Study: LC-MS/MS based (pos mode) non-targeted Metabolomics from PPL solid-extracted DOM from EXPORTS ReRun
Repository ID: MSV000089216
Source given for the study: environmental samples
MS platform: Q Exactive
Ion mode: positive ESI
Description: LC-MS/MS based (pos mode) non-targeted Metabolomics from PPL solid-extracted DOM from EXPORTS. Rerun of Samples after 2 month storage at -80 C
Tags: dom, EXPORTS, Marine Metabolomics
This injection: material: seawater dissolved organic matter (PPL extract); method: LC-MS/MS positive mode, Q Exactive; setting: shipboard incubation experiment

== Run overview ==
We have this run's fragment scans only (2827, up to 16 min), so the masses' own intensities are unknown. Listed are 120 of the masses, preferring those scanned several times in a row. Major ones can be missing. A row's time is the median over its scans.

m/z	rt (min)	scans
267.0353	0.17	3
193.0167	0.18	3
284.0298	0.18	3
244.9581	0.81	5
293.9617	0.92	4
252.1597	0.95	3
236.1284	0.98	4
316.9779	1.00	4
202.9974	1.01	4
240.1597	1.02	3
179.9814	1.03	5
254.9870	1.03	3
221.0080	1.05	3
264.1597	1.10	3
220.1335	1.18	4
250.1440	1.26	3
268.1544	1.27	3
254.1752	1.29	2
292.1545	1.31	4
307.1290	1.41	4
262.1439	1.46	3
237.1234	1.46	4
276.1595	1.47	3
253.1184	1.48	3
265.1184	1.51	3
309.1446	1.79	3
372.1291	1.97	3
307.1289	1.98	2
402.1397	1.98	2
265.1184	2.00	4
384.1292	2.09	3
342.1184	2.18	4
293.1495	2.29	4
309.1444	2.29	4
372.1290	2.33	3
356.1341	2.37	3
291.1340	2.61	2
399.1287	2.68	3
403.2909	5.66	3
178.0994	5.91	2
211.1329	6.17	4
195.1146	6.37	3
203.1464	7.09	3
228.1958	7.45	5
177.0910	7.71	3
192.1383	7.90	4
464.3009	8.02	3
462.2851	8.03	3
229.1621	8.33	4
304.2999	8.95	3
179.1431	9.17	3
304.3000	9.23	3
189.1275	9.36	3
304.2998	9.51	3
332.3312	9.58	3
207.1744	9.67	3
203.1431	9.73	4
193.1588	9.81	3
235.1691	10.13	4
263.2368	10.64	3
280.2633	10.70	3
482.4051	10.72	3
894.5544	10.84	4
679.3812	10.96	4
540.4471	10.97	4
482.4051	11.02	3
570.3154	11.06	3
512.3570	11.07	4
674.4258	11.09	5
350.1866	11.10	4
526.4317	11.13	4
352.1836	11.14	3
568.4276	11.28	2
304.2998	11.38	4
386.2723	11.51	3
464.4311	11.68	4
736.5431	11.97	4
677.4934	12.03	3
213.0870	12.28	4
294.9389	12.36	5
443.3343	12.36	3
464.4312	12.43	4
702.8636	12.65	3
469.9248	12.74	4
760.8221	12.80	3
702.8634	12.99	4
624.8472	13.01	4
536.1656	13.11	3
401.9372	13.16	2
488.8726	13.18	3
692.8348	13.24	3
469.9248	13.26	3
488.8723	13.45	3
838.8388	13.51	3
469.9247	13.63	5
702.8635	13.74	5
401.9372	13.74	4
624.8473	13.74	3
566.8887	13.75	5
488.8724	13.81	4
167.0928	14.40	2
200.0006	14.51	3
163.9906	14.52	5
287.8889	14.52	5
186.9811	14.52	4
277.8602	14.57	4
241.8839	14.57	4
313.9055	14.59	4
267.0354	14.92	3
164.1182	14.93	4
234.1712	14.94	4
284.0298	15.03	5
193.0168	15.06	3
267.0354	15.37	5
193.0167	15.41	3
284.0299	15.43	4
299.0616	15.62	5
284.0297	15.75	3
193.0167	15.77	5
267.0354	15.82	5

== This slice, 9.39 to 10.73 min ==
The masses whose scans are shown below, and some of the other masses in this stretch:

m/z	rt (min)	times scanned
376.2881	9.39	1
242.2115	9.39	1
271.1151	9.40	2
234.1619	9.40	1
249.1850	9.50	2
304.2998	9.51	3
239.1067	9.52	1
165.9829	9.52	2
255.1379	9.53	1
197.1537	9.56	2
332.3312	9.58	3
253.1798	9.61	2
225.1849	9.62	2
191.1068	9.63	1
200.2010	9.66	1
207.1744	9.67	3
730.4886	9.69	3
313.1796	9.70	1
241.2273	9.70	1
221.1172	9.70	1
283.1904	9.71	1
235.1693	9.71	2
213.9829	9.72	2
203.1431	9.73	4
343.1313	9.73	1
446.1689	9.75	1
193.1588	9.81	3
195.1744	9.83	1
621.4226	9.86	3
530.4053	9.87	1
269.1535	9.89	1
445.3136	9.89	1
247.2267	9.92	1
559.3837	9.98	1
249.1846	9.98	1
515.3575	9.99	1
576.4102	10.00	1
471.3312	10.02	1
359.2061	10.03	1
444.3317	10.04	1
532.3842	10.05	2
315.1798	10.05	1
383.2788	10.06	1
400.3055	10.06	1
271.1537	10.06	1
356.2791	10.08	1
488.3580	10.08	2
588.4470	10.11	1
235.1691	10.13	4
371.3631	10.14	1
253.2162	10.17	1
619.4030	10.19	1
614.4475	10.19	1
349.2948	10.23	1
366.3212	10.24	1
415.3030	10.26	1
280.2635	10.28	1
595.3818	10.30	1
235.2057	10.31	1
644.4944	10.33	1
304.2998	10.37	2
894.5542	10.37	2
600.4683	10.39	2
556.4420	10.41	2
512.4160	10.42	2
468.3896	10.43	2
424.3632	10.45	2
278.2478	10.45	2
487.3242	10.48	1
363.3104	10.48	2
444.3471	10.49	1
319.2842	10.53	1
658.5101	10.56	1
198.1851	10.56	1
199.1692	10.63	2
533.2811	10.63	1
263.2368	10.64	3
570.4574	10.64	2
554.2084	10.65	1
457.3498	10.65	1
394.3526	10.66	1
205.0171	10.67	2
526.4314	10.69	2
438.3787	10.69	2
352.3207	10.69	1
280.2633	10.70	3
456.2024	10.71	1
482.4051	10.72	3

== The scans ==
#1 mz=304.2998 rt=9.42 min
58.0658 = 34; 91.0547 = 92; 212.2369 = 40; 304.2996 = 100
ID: [M]+ of C21H38N: Benzododecinium, CCCCCCCCCCCC[N+](C)(C)Cc1ccccc1, or an isomer much like it. Estimated probability 0.97. Likely class: Benzene and substituted derivatives.
Peak formulas, by exact mass: 58.0658 C3H8N+ | 91.0547 C7H7+ | 212.2369 C14H30N+ loss of C7H8 | 304.2996 C21H38N+ precursor

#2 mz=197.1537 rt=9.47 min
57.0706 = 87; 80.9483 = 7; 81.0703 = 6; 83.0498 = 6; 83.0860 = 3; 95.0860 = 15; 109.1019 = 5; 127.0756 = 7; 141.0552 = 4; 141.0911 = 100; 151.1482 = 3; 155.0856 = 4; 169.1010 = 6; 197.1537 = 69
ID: C12H21O2+; most likely C12H20O2 as [M+H]+. No structure assigned. Estimated probability 0.95.
Peak formulas, by exact mass: 57.0706 C4H9+ loss of C8H12O2 | 81.0703 C6H9+ loss of C6H12O2 | 83.0498 C5H7O+ loss of C7H14O | 95.0860 C7H11+ loss of C5H10O2 | 109.1019 C8H13+ loss of C4H8O2 | 127.0756 C7H11O2+ loss of C5H10 | 141.0911 C8H13O2+ loss of C4H8 | 197.1537 C12H21O2+ precursor

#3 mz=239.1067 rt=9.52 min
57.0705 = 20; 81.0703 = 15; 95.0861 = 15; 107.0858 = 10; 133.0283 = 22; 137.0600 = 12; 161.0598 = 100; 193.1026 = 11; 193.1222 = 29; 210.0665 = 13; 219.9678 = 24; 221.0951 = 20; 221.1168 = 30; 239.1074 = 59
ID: The ion is C16H15O2+. Estimated probability 0.94.
Peak formulas, by exact mass: 57.0705 C4H9+ loss of C12H6O2 | 81.0703 C6H9+ loss of C10H6O2 | 107.0858 C8H11+ loss of C8H4O2 | 133.0283 C8H5O2+ loss of C8H10 | 137.0600 C8H9O2+ loss of C8H6 | 161.0598 C10H9O2+ loss of C6H6 | 193.1026 C15H13+ loss of CH2O2 | 239.1074 C16H15O2+ precursor

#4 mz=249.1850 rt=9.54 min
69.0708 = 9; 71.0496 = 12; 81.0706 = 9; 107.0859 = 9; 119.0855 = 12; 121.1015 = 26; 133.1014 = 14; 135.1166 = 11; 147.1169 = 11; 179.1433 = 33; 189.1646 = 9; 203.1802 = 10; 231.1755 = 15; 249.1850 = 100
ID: The ion is C16H25O2+. Estimated probability 1.00.
Peak formulas, by exact mass: 69.0708 C5H9+ loss of C11H16O2 | 71.0496 C4H7O+ loss of C12H18O | 81.0706 C6H9+ loss of C10H16O2 | 107.0859 C8H11+ loss of C8H14O2 | 119.0855 C9H11+ loss of C7H14O2 | 121.1015 C9H13+ loss of C7H12O2 | 133.1014 C10H13+ loss of C6H12O2 | 135.1166 C10H15+ loss of C6H10O2 | 147.1169 C11H15+ loss of C5H10O2 | 179.1433 C12H19O+ loss of C4H6O | 189.1646 C14H21+ loss of C2H4O2 | 203.1802 C15H23+ loss of CH2O2 | 231.1755 C16H23O+ loss of H2O | 249.1850 C16H25O2+ precursor

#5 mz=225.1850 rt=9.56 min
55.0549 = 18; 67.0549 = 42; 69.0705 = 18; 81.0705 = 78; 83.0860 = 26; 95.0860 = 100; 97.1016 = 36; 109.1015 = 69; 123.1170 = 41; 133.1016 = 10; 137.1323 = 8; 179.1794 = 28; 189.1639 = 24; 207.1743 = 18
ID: The ion is C14H25O2+. Estimated probability 1.00.
Peak formulas, by exact mass: 55.0549 C4H7+ loss of C10H18O2 | 67.0549 C5H7+ loss of C9H18O2 | 69.0705 C5H9+ loss of C9H16O2 | 81.0705 C6H9+ loss of C8H16O2 | 83.0860 C6H11+ loss of C8H14O2 | 95.0860 C7H11+ loss of C7H14O2 | 97.1016 C7H13+ loss of C7H12O2 | 109.1015 C8H13+ loss of C6H12O2 | 123.1170 C9H15+ loss of C5H10O2 | 137.1323 C10H17+ loss of C4H8O2 | 179.1794 C13H23+ loss of CH2O2 | 189.1639 C14H21+ loss of 2 H2O | 207.1743 C14H23O+ loss of H2O

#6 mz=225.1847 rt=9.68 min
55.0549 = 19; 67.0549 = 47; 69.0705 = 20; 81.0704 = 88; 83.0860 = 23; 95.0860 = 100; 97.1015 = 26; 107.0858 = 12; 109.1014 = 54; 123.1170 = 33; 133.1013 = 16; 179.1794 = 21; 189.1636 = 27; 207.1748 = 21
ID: The ion is C14H25O2+. Estimated probability 1.00.
Peak formulas, by exact mass: 55.0549 C4H7+ loss of C10H18O2 | 67.0549 C5H7+ loss of C9H18O2 | 69.0705 C5H9+ loss of C9H16O2 | 81.0704 C6H9+ loss of C8H16O2 | 83.0860 C6H11+ loss of C8H14O2 | 95.0860 C7H11+ loss of C7H14O2 | 97.1015 C7H13+ loss of C7H12O2 | 107.0858 C8H11+ loss of C6H14O2 | 109.1014 C8H13+ loss of C6H12O2 | 123.1170 C9H15+ loss of C5H10O2 | 179.1794 C13H23+ loss of CH2O2 | 189.1636 C14H21+ loss of 2 H2O | 207.1748 C14H23O+ loss of H2O

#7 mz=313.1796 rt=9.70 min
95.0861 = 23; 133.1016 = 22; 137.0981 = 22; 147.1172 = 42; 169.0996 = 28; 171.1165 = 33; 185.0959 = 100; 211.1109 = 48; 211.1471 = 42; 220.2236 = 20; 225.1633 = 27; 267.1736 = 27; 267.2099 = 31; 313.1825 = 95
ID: The ion is C20H25O3+.

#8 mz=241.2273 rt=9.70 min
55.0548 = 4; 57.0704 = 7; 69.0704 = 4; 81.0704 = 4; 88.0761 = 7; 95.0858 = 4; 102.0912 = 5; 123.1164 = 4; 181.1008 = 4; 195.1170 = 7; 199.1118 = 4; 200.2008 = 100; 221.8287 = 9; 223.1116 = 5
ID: The ion is C14H29N2O+. Estimated probability 0.95.
Peak formulas, by exact mass: 55.0548 C4H7+ loss of C10H22N2O | 57.0704 C4H9+ loss of C10H20N2O | 69.0704 C5H9+ loss of C9H20N2O | 88.0761 C4H10NO+ loss of C10H19N | 95.0858 C7H11+ loss of C7H18N2O | 102.0912 C5H12NO+ loss of C9H17N | 200.2008 C12H26NO+ loss of C2H3N

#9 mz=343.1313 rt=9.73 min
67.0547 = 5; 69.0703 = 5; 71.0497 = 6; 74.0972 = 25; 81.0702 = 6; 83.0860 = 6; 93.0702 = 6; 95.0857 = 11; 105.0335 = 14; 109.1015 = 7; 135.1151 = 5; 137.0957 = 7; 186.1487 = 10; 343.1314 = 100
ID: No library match. No confident formula. Fragments with one fitting formula: 109.1015 C8H13+, 95.0857 C7H11+, 93.0702 C7H9+, 83.0860 C6H11+, 81.0702 C6H9+, 71.0497 C4H7O+, 69.0703 C5H9+, 67.0547 C5H7+.

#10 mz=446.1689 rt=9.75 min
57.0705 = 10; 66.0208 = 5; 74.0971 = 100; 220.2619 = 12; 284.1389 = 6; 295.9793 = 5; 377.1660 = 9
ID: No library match. No confident formula. Fragments with one fitting formula: 74.0971 C4H12N+, 57.0705 C4H9+.

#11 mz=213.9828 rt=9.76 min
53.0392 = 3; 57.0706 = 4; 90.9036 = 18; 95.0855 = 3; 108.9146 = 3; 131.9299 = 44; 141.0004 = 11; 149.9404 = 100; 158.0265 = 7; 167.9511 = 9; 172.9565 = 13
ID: Reads as inorganic or metal-containing ion. This scan alone may not settle the call. Estimated probability 0.78.

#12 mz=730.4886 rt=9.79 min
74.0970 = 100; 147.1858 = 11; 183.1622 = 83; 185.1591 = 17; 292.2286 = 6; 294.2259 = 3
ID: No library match. Ranked ion formulas (unconfirmed): C42H68NO9+ 0.48. Fragments with one fitting formula: 74.0970 C4H12N+.

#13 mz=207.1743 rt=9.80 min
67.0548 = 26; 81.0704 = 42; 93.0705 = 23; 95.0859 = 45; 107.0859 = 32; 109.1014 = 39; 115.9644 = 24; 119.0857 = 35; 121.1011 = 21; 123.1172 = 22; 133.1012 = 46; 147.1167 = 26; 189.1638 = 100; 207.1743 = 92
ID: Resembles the [M+H]+ spectrum of b-Caryophyllene oxide (C=C1CCC2OC2(C)CCC2C1CC2(C)C, m/z 221.1900); the precursor differs by -CH2. 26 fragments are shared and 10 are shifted. Likely C14H22O, observed as [M+H]+. Most simply one CH2 fewer (demethylated form or lower homolog), position undetermined. The formula is firmer than the structure.
Peak formulas, by exact mass: 67.0548 C5H7+ loss of C9H16O | 81.0704 C6H9+ loss of C8H14O | 93.0705 C7H9+ loss of C7H14O | 95.0859 C7H11+ loss of C7H12O | 107.0859 C8H11+ loss of C6H12O | 109.1014 C8H13+ loss of C6H10O | 119.0857 C9H11+ loss of C5H12O | 121.1011 C9H13+ loss of C5H10O | 123.1172 C9H15+ loss of C5H8O | 133.1012 C10H13+ loss of C4H10O | 147.1167 C11H15+ loss of C3H8O | 189.1638 C14H21+ loss of H2O | 207.1743 C14H23O+ precursor

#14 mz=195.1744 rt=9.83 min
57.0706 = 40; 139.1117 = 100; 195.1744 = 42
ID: C13H23O+; most likely C13H22O as [M+H]+. No structure assigned. Estimated probability 0.90.
Peak formulas, by exact mass: 57.0706 C4H9+ loss of C9H14O | 139.1117 C9H15O+ loss of C4H8 | 195.1744 C13H23O+ precursor

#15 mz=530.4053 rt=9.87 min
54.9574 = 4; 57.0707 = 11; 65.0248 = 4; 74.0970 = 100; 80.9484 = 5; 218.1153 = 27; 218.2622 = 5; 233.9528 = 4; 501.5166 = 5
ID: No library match. Ranked ion formulas (unconfirmed): C29H56NO7+ 0.31. Fragments with one fitting formula: 74.0970 C4H12N+.

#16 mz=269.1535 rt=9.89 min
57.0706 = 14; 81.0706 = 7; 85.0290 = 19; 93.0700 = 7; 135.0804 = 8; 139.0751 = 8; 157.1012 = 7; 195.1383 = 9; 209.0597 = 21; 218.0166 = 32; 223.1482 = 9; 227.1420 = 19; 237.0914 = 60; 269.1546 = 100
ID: Best ion formula, uncertain: C18H21O2+. This scan alone may not settle the call.

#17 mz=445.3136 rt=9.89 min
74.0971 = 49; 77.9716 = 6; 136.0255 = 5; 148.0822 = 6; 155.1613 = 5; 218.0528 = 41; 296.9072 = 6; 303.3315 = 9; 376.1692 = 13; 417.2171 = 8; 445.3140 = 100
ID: The ion is C22H46NaO7+. This ion alone may not settle the call.

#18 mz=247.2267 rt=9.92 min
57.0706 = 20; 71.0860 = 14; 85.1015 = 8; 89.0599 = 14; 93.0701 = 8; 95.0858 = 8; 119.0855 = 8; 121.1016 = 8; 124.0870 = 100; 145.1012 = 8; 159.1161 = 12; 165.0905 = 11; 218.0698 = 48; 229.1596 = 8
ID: The ion is C14H31O3+. This scan alone may not settle the call.

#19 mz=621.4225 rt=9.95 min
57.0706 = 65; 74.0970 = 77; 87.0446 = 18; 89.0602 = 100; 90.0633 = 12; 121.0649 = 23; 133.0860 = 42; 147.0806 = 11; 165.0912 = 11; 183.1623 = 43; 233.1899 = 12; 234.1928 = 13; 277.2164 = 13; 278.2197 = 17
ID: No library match. No confident formula. Fragments with one fitting formula: 133.0860 C6H13O3+, 121.0649 C8H9O+, 89.0602 C4H9O2+, 87.0446 C4H7O2+, 74.0970 C4H12N+. Often a marker: 133.0860 (polyethylene glycol unit), 89.0602 (polyethylene glycol unit); isomers are possible.

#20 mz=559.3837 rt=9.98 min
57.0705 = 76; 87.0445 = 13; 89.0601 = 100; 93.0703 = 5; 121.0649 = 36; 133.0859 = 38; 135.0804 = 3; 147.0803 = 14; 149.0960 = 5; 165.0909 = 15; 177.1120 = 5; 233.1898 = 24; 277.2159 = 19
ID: [M+H]+ of C30H54O9, probably Anapoe-X-114, CC(C)(C)CC(C)(C)c1ccc(OCCOCCOCCOCCOCCOCCOCCOCCO)cc1. Estimated probability 0.70. Likely class: Benzene and substituted derivatives.
Peak formulas, by exact mass: 57.0705 C4H9+ | 87.0445 C4H7O2+ | 89.0601 C4H9O2+ | 93.0703 C7H9+ | 121.0649 C8H9O+ | 133.0859 C6H13O3+ | 147.0803 C10H11O+ | 149.0960 C10H13O+ | 165.0909 C10H13O2+ | 177.1120 C8H17O4+ | 233.1898 C16H25O+ | 277.2159 C18H29O2+
Candidates for C30H54O9 [M+H]+, with the chance of each: 0.70 Anapoe-X-114, CC(C)(C)CC(C)(C)c1ccc(OCCOCCOCCOCCOCCOCCOCCOCCO)cc1 | 0.30 not listed

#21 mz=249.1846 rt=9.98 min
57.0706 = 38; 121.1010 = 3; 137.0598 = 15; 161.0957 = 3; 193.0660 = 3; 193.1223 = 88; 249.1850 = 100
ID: [M+H]+ of C16H24O2, probably 3',5'-Bis(tert-butyl)-4'-hydroxyacetophenone, CC(=O)c1cc(C(C)(C)C)c(O)c(C(C)(C)C)c1. Estimated probability 0.75.
Peak formulas, by exact mass: 57.0706 C4H9+ loss of C12H16O2 | 137.0598 C8H9O2+ loss of C8H16 | 193.1223 C12H17O2+ loss of C4H8 | 249.1850 C16H25O2+ precursor
Candidates for C16H24O2 [M+H]+, with the chance of each: 0.75 3',5'-Bis(tert-butyl)-4'-hydroxyacetophenone, CC(=O)c1cc(C(C)(C)C)c(O)c(C(C)(C)C)c1 | 0.03 1-(3,5-ditert-butyl-2-hydroxyphenyl)ethanone, CC(=O)c1cc(C(C)(C)C)cc(C(C)(C)C)c1O | 0.03 7-tert-butyl-2,2,8-trimethyl-3,4-dihydrochromen-6-ol, Cc1c2c(cc(O)c1C(C)(C)C)CCC(C)(C)O2 | 0.19 not listed

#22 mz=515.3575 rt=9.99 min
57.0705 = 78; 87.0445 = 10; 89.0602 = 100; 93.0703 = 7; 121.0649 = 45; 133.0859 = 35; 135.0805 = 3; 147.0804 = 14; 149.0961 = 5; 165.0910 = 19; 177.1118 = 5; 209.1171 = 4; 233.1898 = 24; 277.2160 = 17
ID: [M+H]+ of C28H50O8, probably CC(C)(C)CC(C)(C)c1ccc(OCCOCCOCCOCCOCCOCCOCCO)cc1. Estimated probability 0.72. Likely class: Benzene and substituted derivatives.
Peak formulas, by exact mass: 57.0705 C4H9+ | 87.0445 C4H7O2+ | 93.0703 C7H9+ | 121.0649 C8H9O+ | 147.0804 C10H11O+ | 149.0961 C10H13O+ | 165.0910 C10H13O2+ | 209.1171 C12H17O3+ | 233.1898 C16H25O+ | 277.2160 C18H29O2+
Candidates for C28H50O8 [M+H]+, with the chance of each: 0.72 CC(C)(C)CC(C)(C)c1ccc(OCCOCCOCCOCCOCCOCCOCCO)cc1 | 0.28 not listed

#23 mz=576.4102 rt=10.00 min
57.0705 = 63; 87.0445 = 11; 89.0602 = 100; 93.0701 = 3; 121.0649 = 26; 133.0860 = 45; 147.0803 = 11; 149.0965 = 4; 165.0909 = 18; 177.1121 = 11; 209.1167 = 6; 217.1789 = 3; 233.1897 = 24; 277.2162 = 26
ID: Appears at about the same time as scan 20, and together they fit one molecule, C30H54O9, as [M+H]+ there and [M+NH4]+ here. Tentatively Anapoe-X-114, CC(C)(C)CC(C)(C)c1ccc(OCCOCCOCCOCCOCCOCCOCCOCCO)cc1 (C30H54O9, [M+NH4]+). Estimated probability 0.53.
Peak formulas, by exact mass: 57.0705 C4H9+ | 87.0445 C4H7O2+ | 89.0602 C4H9O2+ | 121.0649 C8H9O+ | 133.0860 C6H13O3+ | 147.0803 C10H11O+ | 165.0909 C10H13O2+ | 177.1121 C8H17O4+ | 233.1897 C16H25O+ | 277.2162 C18H29O2+
Candidates for C30H54O9 [M+NH4]+, with the chance of each: 0.53 Anapoe-X-114, CC(C)(C)CC(C)(C)c1ccc(OCCOCCOCCOCCOCCOCCOCCOCCO)cc1 | 0.11 CCCCCCCCc1ccc(OCCOCCOCCOCCOCCOCCOCCOCCO)cc1 | 0.36 not listed

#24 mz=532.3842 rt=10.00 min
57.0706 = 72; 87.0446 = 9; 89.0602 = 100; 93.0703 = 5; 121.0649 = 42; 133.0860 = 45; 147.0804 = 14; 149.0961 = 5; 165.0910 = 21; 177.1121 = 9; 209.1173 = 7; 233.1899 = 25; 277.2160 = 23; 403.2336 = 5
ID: Comes out with scan 22, and the two masses fit one molecule, C28H50O8, as [M+H]+ there and [M+NH4]+ here. [M+NH4]+ of C28H50O8, probably CC(C)(C)CC(C)(C)c1ccc(OCCOCCOCCOCCOCCOCCOCCO)cc1. Estimated probability 0.78. Likely class: Benzene and substituted derivatives.
Peak formulas, by exact mass: 57.0706 C4H9+ | 87.0446 C4H7O2+ | 93.0703 C7H9+ | 121.0649 C8H9O+ | 147.0804 C10H11O+ | 149.0961 C10H13O+ | 165.0910 C10H13O2+ | 209.1173 C12H17O3+ | 233.1899 C16H25O+ | 277.2160 C18H29O2+ | 403.2336 C20H35O8+ loss of C8H19N
Candidates for C28H50O8 [M+NH4]+, with the chance of each: 0.78 CC(C)(C)CC(C)(C)c1ccc(OCCOCCOCCOCCOCCOCCOCCO)cc1 | 0.22 not listed

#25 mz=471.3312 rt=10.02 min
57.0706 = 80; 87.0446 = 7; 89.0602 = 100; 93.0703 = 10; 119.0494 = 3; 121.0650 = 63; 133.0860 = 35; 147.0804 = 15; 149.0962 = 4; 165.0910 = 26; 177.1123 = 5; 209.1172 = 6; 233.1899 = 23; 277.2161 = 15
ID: [M+H]+ of C26H46O7, probably CC(C)(C)CC(C)(C)c1ccc(OCCOCCOCCOCCOCCOCCO)cc1. Estimated probability 0.77. Likely class: Benzene and substituted derivatives.
Peak formulas, by exact mass: 57.0706 C4H9+ | 87.0446 C4H7O2+ | 93.0703 C7H9+ | 121.0650 C8H9O+ | 147.0804 C10H11O+ | 165.0910 C10H13O2+ | 209.1172 C12H17O3+ | 233.1899 C16H25O+ | 277.2161 C18H29O2+ loss of C8H18O5
Candidates for C26H46O7 [M+H]+, with the chance of each: 0.77 CC(C)(C)CC(C)(C)c1ccc(OCCOCCOCCOCCOCCOCCO)cc1 | 0.23 not listed

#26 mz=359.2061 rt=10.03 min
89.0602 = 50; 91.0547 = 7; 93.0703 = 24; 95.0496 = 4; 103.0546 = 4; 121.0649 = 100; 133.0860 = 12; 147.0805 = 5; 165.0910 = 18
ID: Tentatively OCCOCCOCCOCCOCCOCCOc1ccccc1 (C18H30O7, [M+H]+). Estimated probability 0.68.
Peak formulas, by exact mass: 89.0602 C4H9O2+ | 91.0547 C7H7+ | 93.0703 C7H9+ | 103.0546 C8H7+ | 121.0649 C8H9O+ | 133.0860 C6H13O3+ | 147.0805 C10H11O+ | 165.0910 C10H13O2+ loss of C8H18O5
Candidates for C18H30O7 [M+H]+, with the chance of each: 0.68 OCCOCCOCCOCCOCCOCCOc1ccccc1 | 0.32 not listed

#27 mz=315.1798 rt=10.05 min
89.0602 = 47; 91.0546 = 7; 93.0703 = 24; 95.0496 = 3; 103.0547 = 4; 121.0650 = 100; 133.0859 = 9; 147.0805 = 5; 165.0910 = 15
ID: The ion is C16H27O6+. Estimated probability 1.00. Likely class: Phenol ethers. Possibly formed in the source.
Peak formulas, by exact mass: 89.0602 C4H9O2+ | 91.0546 C7H7+ | 93.0703 C7H9+ | 103.0547 C8H7+ | 121.0650 C8H9O+ loss of C8H18O5 | 133.0859 C6H13O3+ loss of C10H14O3 | 147.0805 C10H11O+ | 165.0910 C10H13O2+ loss of C6H14O4

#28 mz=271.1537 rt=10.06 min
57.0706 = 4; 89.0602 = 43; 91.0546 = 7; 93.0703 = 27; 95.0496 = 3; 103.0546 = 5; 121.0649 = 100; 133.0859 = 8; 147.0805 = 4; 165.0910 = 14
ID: The ion is C14H23O5+. Estimated probability 1.00. Likely class: Phenol ethers. Possibly formed in the source.
Peak formulas, by exact mass: 89.0602 C4H9O2+ loss of C10H14O3 | 91.0546 C7H7+ loss of C7H16O5 | 93.0703 C7H9+ loss of C7H14O5 | 103.0546 C8H7+ | 121.0649 C8H9O+ loss of C6H14O4 | 133.0859 C6H13O3+ loss of C8H10O2 | 147.0805 C10H11O+ | 165.0910 C10H13O2+ loss of C4H10O3

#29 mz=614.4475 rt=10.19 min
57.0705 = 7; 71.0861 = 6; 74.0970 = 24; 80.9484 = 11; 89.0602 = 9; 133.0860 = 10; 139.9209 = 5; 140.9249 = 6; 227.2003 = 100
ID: The ion is C30H64NO11+. Estimated probability 1.00. Likely class: Fatty Acyls.
Peak formulas, by exact mass: 57.0705 C4H9+ | 71.0861 C5H11+ | 89.0602 C4H9O2+ | 133.0860 C6H13O3+ | 227.2003 C14H27O2+

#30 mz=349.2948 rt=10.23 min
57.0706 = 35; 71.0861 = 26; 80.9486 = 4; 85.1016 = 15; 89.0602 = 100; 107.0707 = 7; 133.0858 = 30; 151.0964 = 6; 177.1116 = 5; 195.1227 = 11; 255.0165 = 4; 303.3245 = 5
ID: Likely 2-[2-[2-(2-undecoxyethoxy)ethoxy]ethoxy]ethanol, CCCCCCCCCCCOCCOCCOCCOCCO or a close isomer (C19H40O5, [M+H]+). Estimated probability 0.72. Likely class: Organooxygen compounds.
Peak formulas, by exact mass: 57.0706 C4H9+ | 71.0861 C5H11+ | 85.1016 C6H13+ | 107.0707 C4H11O3+ | 151.0964 C6H15O4+ loss of C13H26O | 195.1227 C8H19O5+ loss of C11H22

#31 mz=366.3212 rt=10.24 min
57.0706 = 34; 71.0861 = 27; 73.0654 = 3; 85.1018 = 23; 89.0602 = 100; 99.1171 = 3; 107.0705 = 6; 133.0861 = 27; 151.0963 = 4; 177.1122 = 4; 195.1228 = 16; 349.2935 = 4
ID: Appears at about the same time as scan 30, and together they fit one molecule, C19H40O5, as [M+H]+ there and [M+NH4]+ here. That would make the ion C19H44NO5+.
Peak formulas, by exact mass: 57.0706 C4H9+ | 71.0861 C5H11+ | 85.1018 C6H13+ | 107.0705 C4H11O3+ | 195.1228 C8H19O5+ loss of C11H25N
Candidates for C19H40O5 [M+NH4]+, with the chance of each: 0.50 2-[2-[2-(2-undecoxyethoxy)ethoxy]ethoxy]ethanol, CCCCCCCCCCCOCCOCCOCCOCCO | 0.04 2-[2-[2-[2-(9-methyldecoxy)ethoxy]ethoxy]ethoxy]ethanol, CC(C)CCCCCCCCOCCOCCOCCOCCO | 0.46 not listed

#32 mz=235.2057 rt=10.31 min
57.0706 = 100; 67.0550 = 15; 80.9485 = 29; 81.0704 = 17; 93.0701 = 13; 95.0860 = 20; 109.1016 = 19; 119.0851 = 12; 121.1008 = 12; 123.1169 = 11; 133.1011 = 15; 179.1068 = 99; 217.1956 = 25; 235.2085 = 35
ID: The ion is C16H27O+. Estimated probability 0.99.
Peak formulas, by exact mass: 57.0706 C4H9+ loss of C12H18O | 67.0550 C5H7+ loss of C11H20O | 81.0704 C6H9+ loss of C10H18O | 93.0701 C7H9+ loss of C9H18O | 95.0860 C7H11+ loss of C9H16O | 109.1016 C8H13+ loss of C8H14O | 119.0851 C9H11+ loss of C7H16O | 121.1008 C9H13+ loss of C7H14O | 123.1169 C9H15+ loss of C7H12O | 133.1011 C10H13+ loss of C6H14O | 217.1956 C16H25+ loss of H2O | 235.2085 C16H27O+ precursor

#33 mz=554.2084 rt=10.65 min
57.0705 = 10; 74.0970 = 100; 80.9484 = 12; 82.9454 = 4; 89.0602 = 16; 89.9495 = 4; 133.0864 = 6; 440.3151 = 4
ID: The ion is C35H33KNO3+. This ion alone may not settle the call. Estimated probability 0.91.
Peak formulas, by exact mass: 57.0705 C4H9+ | 74.0970 C4H12N+

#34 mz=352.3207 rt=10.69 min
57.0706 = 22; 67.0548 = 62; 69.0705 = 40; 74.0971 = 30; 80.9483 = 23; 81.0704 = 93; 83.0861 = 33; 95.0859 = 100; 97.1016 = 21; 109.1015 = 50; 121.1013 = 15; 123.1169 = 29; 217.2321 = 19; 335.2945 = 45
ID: The ion is C22H42NO2+. Estimated probability 1.00.
Peak formulas, by exact mass: 57.0706 C4H9+ | 67.0548 C5H7+ | 69.0705 C5H9+ | 81.0704 C6H9+ | 83.0861 C6H11+ | 95.0859 C7H11+ | 97.1016 C7H13+ | 109.1015 C8H13+ | 121.1013 C9H13+ | 123.1169 C9H15+ | 335.2945 C22H39O2+ loss of NH3

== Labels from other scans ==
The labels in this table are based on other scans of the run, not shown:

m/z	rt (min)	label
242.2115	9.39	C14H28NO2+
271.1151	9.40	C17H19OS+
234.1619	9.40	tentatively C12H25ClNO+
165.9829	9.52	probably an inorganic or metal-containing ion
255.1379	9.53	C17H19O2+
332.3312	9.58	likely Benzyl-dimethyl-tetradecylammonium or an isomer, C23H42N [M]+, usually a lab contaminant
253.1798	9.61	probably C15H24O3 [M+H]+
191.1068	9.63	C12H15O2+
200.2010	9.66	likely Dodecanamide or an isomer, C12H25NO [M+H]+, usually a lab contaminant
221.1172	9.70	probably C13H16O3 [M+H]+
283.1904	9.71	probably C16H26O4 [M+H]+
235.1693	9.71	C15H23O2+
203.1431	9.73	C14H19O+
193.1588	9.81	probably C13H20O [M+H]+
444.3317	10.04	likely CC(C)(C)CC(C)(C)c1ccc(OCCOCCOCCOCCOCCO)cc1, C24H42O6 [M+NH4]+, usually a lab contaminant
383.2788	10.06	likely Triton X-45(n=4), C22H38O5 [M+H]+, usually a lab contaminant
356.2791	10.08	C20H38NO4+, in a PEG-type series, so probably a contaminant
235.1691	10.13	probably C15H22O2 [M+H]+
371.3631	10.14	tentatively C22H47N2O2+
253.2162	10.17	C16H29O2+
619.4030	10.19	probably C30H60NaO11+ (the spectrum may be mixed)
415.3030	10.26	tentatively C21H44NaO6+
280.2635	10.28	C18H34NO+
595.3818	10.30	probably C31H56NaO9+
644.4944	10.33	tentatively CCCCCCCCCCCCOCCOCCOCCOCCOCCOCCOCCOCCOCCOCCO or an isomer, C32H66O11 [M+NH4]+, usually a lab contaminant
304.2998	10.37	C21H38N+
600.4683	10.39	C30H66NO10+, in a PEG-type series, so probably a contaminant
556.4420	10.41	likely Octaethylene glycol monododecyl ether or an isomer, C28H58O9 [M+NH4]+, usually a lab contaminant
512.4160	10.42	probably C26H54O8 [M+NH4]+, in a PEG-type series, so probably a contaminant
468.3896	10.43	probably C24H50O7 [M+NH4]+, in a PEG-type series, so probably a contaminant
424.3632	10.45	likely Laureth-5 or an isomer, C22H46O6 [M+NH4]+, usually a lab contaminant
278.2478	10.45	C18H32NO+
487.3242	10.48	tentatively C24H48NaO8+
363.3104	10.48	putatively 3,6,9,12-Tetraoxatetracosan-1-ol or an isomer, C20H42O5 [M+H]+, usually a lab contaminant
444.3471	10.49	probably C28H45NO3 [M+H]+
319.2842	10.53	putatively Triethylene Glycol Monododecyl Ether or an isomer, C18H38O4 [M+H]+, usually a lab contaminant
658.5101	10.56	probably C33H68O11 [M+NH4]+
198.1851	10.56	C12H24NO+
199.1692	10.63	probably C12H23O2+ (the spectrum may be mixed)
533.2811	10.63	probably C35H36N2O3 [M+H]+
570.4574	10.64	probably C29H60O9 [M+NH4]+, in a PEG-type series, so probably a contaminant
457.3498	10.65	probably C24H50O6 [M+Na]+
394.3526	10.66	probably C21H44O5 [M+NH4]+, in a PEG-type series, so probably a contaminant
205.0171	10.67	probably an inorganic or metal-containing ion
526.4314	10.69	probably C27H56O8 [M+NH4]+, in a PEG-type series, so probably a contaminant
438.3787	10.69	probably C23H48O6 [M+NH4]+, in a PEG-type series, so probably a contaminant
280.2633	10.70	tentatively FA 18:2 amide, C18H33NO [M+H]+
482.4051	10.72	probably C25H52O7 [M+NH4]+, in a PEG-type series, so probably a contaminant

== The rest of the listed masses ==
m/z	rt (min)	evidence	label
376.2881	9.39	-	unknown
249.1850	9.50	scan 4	C16H25O2+
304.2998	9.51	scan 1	Benzododecinium or an isomer, C21H38N [M]+, usually a lab contaminant
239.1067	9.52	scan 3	C16H15O2+
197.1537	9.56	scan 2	probably C12H20O2 [M+H]+
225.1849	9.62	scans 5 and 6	C14H25O2+
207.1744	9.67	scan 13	probably C14H22O [M+H]+
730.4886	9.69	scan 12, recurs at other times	unknown (perhaps background, or a peak's tail)
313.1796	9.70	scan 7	probably C20H25O3+
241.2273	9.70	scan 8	C14H29N2O+
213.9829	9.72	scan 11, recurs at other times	probably an inorganic or metal-containing ion (perhaps background, or a peak's tail)
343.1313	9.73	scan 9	unknown
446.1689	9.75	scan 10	unknown
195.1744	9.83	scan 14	probably C13H22O [M+H]+
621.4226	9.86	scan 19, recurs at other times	unknown (perhaps background, or a peak's tail)
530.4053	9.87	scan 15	unknown
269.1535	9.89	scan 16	tentatively C18H21O2+
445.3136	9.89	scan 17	probably C22H46NaO7+
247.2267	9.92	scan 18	probably C14H31O3+
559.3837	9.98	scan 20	likely Anapoe-X-114, C30H54O9 [M+H]+, usually a lab contaminant
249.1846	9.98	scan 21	likely 3',5'-Bis(tert-butyl)-4'-hydroxyacetophenone, C16H24O2 [M+H]+, usually a lab contaminant
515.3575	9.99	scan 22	likely CC(C)(C)CC(C)(C)c1ccc(OCCOCCOCCOCCOCCOCCOCCO)cc1, C28H50O8 [M+H]+, usually a lab contaminant
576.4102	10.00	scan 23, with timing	probably [M+NH4]+ of the molecule that gives 559.3837 (likely Anapoe-X-114), usually a lab contaminant
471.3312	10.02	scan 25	likely CC(C)(C)CC(C)(C)c1ccc(OCCOCCOCCOCCOCCOCCO)cc1, C26H46O7 [M+H]+, usually a lab contaminant
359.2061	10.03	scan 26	tentatively OCCOCCOCCOCCOCCOCCOc1ccccc1, C18H30O7 [M+H]+, usually a lab contaminant
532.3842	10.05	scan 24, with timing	probably [M+NH4]+ of the molecule that gives 515.3575 (C28H50O8), usually a lab contaminant
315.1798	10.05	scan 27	C16H27O6+
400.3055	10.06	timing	probably [M+NH4]+ of the molecule that gives 383.2788 (likely Triton X-45(n=4)), usually a lab contaminant
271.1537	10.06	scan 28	C14H23O5+
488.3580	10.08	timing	probably [M+NH4]+ of the molecule that gives 471.3312 (C26H46O7), usually a lab contaminant
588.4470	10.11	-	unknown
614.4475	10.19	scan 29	C30H64NO11+
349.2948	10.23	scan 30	likely 2-[2-[2-(2-undecoxyethoxy)ethoxy]ethoxy]ethanol or an isomer, C19H40O5 [M+H]+, usually a lab contaminant
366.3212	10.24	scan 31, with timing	probably [M+NH4]+ of the molecule that gives 349.2948 (C19H40O5), usually a lab contaminant
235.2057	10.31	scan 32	C16H27O+
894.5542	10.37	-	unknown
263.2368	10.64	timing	probably [M+H-NH3]+ of the molecule that gives 280.2633 (tentatively FA 18:2 amide)
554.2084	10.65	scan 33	probably C35H33KNO3+
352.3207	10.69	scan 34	C22H42NO2+
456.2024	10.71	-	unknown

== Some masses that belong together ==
- At 9.98 min, 2 masses probably come from one molecule, likely Anapoe-X-114 (C30H54O9), usually a lab contaminant: 559.3837 [M+H]+ and 576.4102 [M+NH4]+.
- At 9.99 min, 2 masses probably come from one molecule, likely CC(C)(C)CC(C)(C)c1ccc(OCCOCCOCCOCCOCCOCCOCCO)cc1 (C28H50O8), usually a lab contaminant: 515.3575 [M+H]+ and 532.3842 [M+NH4]+.
- At 10.02 min, 2 masses probably come from one molecule, likely CC(C)(C)CC(C)(C)c1ccc(OCCOCCOCCOCCOCCOCCO)cc1 (C26H46O7), usually a lab contaminant: 471.3312 [M+H]+ and 488.3580 [M+NH4]+.
- At 10.06 min, 2 masses probably come from one molecule, likely Triton X-45(n=4) (C22H38O5), usually a lab contaminant: 383.2788 [M+H]+ and 400.3055 [M+NH4]+.
- At 10.23 min, 2 masses probably come from one molecule, likely 2-[2-[2-(2-undecoxyethoxy)ethoxy]ethoxy]ethanol or an isomer (C19H40O5), usually a lab contaminant: 349.2948 [M+H]+ and 366.3212 [M+NH4]+.
- At 10.70 min, 2 masses probably come from one molecule, tentatively FA 18:2 amide (C18H33NO): 280.2633 [M+H]+ and 263.2368 [M+H-NH3]+.